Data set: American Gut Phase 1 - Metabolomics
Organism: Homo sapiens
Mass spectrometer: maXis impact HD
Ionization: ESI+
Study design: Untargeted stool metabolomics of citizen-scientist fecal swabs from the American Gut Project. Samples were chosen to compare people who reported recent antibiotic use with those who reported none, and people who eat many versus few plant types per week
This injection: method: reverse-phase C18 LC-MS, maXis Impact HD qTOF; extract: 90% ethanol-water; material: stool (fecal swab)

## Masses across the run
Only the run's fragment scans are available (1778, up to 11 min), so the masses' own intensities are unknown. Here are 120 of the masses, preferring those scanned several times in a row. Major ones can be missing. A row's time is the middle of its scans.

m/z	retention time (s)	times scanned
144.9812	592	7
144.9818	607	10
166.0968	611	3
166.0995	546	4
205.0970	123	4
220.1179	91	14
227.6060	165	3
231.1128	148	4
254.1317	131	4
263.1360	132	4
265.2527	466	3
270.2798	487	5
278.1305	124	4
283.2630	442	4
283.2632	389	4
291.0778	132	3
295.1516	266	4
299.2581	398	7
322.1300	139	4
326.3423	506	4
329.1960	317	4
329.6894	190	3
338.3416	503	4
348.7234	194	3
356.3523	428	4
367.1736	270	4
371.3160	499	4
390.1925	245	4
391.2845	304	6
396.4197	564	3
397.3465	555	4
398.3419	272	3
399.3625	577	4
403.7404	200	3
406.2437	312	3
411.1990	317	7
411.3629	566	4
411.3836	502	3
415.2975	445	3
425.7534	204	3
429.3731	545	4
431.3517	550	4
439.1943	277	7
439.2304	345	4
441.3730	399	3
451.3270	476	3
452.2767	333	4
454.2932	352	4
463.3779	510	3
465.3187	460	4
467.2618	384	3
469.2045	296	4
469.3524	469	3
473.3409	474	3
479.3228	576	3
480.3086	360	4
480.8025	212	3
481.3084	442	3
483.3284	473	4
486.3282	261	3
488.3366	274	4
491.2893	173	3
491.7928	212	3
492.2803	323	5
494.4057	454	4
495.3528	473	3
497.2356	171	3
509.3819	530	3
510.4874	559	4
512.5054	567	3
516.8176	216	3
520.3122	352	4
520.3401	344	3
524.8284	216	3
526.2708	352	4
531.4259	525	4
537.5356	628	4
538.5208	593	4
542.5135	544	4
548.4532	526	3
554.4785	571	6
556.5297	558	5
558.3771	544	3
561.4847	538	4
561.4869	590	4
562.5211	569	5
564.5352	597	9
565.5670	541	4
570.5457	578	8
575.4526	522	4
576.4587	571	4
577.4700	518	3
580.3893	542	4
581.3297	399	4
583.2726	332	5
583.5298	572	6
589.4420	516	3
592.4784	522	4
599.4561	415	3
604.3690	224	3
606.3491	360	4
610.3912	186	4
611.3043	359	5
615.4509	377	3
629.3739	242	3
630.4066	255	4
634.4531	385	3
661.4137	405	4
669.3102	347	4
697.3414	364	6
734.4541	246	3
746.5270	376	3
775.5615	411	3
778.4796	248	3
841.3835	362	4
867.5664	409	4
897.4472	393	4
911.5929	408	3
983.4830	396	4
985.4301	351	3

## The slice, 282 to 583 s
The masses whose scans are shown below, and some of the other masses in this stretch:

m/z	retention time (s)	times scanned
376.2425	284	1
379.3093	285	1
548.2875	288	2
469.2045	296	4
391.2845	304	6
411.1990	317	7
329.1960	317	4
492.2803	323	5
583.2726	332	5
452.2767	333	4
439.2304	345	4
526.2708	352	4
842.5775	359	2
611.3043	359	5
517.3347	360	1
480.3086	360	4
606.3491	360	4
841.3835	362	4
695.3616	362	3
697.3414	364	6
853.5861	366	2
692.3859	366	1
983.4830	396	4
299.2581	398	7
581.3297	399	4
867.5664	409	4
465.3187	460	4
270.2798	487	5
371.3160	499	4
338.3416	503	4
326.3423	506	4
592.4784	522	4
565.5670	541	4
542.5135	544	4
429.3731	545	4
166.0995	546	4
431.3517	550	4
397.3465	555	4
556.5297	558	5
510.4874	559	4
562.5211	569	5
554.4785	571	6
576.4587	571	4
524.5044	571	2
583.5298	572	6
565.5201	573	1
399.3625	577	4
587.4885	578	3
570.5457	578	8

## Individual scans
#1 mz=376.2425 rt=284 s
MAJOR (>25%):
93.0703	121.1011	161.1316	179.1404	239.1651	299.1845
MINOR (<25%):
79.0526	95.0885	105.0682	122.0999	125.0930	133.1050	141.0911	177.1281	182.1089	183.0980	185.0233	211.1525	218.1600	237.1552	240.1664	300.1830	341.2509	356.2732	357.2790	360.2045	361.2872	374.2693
Small ions: 161.1316 C12H17+, 141.0911 C8H13O2+, 121.1011 C9H13+, 93.0703 C7H9+. No formula scored well. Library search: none.

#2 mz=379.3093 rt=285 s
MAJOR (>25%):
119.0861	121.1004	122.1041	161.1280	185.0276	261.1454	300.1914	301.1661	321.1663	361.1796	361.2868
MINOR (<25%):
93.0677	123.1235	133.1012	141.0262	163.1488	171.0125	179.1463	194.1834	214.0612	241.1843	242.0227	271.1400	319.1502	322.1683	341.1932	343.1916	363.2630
Small ions: 161.1280 C7H17N2O2+, 121.1004 C9H13+. No formula scored well. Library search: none.

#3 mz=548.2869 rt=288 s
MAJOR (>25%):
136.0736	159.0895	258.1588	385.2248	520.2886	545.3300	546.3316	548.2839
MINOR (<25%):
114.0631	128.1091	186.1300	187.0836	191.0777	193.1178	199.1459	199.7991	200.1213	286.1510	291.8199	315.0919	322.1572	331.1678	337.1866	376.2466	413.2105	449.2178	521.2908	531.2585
Ion formula probably C30H38N5O5+.

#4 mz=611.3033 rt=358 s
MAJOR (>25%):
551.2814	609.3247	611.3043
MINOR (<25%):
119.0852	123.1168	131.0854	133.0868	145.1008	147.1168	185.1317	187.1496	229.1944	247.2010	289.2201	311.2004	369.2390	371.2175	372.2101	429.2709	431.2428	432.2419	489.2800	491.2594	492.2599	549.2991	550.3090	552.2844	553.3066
Ion formula probably C29H48NaO12+. A better scan would help confirm this.

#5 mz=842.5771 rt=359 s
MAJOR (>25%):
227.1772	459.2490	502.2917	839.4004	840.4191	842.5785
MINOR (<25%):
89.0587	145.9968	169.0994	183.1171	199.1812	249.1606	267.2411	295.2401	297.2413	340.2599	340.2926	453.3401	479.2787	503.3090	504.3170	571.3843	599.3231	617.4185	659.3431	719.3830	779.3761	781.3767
No formula scored well. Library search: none.

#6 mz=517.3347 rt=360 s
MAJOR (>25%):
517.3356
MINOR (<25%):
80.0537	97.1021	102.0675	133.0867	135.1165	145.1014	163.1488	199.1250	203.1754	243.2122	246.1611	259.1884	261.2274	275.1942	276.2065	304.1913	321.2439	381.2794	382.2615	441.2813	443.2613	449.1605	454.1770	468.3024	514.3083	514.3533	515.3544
Small ions: 145.1014 C11H13+, 135.1165 C10H15+. No formula scored well. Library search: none.

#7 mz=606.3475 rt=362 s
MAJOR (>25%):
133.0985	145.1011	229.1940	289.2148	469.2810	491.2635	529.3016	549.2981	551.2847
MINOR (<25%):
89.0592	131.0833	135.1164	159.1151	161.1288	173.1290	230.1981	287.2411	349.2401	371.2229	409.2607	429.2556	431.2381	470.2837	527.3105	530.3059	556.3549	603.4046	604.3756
Ion formula probably C29H52NO12+. A better scan would help confirm this.

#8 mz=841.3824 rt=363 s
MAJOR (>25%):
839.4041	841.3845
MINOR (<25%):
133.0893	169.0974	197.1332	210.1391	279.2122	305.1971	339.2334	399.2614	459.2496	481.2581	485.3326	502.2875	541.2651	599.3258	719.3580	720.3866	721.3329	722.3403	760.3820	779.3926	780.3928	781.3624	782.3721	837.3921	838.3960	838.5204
Ion formula probably C39H62NaO18+. Another ion of the same compound would help confirm this.

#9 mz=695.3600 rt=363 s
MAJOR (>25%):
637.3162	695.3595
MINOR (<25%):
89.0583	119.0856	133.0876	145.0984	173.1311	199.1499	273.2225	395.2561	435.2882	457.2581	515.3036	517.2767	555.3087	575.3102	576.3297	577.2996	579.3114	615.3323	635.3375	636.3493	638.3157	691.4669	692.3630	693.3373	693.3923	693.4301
Ion formula probably C34H56NaO13+. A better scan would help confirm this.
Peaks:
m/z 695.3595 precursor
m/z 637.3162 C31H50NaO12+ loss of C3H6O
m/z 635.3375 C32H52NaO11+ loss of C2H4O2
m/z 615.3323 C29H52NaO12+ loss of C5H4O
m/z 579.3114 C29H48NaO10+
m/z 576.3297 C32H48O9+•
m/z 517.2767 C27H42NaO8+
m/z 515.3036 C23H47O12+
m/z 395.2561 C24H36NaO3+
m/z 119.0856 C9H11+

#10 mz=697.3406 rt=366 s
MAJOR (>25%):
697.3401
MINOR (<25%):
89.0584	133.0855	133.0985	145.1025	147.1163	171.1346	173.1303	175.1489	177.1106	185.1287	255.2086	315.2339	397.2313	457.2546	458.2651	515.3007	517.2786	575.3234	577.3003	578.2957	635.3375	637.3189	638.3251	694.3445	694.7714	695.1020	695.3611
Ion formula probably C33H54NaO14+. A better scan would help confirm this.
Peaks:
m/z 697.3401 precursor
m/z 637.3189 C31H50NaO12+ loss of C2H4O2
m/z 635.3375 C32H52NaO11+ loss of CH2O3
m/z 577.3003 C31H45O10+
m/z 515.3007 C30H43O7+
m/z 457.2546 C25H38NaO6+
m/z 147.1163 C11H15+

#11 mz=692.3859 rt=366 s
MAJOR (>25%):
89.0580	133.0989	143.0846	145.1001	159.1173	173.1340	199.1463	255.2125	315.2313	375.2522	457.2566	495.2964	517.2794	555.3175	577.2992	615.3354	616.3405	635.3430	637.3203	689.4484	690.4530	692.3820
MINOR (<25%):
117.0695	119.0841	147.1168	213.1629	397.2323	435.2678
Ion formula probably C33H58NO14+. A better scan would help confirm this.

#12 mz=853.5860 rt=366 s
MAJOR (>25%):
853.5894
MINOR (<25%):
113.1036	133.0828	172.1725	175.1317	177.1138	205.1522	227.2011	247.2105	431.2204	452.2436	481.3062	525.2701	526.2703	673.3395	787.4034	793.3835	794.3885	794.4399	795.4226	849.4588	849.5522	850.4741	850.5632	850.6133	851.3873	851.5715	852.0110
Ion formula probably C42H86NaO15+. Another ion of the same compound would help confirm this.

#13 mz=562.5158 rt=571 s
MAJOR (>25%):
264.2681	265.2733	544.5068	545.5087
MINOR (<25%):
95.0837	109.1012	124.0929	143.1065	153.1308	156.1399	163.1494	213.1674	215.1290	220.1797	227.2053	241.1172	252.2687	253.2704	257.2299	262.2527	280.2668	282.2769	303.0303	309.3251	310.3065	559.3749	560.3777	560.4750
Small ions: 143.1065 C8H15O2+, 109.1012 C8H13+. No formula scored well. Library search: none.

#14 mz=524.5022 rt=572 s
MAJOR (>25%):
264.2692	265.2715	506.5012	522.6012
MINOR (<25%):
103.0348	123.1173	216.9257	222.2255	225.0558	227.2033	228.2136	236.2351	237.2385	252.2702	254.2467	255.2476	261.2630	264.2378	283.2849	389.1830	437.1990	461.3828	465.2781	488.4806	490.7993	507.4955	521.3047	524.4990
The ion is C33H66NO3+. A better scan would help confirm this.

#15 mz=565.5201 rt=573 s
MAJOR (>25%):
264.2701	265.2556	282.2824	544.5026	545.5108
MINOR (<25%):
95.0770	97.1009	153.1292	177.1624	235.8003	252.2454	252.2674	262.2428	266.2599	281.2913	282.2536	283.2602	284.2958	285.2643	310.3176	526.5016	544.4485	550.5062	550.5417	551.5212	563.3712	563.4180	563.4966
The ion is C36H69O4+. A better scan would help confirm this. Much of the strong signal is not assigned to this ion.

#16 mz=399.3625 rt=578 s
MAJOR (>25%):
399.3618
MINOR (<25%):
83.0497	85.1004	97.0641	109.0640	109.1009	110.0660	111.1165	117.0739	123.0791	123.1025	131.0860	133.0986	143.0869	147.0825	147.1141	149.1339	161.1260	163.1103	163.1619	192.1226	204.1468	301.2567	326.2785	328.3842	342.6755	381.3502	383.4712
The ion is C28H47O+.

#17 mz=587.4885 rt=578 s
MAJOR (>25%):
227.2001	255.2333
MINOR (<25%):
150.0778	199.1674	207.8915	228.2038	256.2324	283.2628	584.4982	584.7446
Ion formula probably C34H67O7+. A better scan would help confirm this.

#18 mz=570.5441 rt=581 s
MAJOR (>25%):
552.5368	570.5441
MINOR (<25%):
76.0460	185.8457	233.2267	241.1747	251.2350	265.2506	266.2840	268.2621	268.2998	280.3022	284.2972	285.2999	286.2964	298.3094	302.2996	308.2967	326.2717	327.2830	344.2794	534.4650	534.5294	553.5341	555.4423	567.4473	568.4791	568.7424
The ion is C35H72NO4+. A better scan would help confirm this.

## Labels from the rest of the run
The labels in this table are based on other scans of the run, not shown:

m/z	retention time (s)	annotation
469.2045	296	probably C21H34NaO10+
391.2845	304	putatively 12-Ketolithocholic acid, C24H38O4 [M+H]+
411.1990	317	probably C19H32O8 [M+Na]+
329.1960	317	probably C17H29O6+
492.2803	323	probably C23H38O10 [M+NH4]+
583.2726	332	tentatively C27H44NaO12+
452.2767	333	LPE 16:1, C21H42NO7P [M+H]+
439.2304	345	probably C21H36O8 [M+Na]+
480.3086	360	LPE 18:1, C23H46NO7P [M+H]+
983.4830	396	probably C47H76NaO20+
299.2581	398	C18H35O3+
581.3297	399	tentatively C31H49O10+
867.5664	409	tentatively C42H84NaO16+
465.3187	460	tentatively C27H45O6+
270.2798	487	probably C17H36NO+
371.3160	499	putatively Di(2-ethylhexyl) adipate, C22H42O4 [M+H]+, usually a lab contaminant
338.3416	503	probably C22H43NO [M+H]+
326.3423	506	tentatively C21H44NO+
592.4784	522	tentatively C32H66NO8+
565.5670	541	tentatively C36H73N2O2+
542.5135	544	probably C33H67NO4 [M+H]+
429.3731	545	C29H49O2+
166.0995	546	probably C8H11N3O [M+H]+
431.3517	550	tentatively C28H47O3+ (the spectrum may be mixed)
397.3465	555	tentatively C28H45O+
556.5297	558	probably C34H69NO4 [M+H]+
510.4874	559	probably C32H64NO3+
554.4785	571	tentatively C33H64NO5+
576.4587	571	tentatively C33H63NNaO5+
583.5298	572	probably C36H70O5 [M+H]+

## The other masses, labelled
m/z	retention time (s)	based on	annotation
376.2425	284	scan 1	not assigned
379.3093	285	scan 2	not assigned
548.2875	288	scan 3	tentatively C30H38N5O5+
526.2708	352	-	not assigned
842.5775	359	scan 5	not assigned
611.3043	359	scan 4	tentatively C29H48NaO12+
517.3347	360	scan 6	not assigned
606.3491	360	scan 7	tentatively C29H52NO12+
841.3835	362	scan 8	tentatively C39H62NaO18+
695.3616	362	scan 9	tentatively C34H56NaO13+
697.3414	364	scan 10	tentatively C33H54NaO14+
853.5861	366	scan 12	tentatively C42H86NaO15+
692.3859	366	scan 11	tentatively C33H58NO14+
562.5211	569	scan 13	not assigned
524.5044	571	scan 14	probably C33H66NO3+
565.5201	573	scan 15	probably C36H69O4+ (the spectrum may be mixed)
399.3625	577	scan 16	probably C28H47O+
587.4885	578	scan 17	tentatively C34H67O7+
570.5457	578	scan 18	probably C35H72NO4+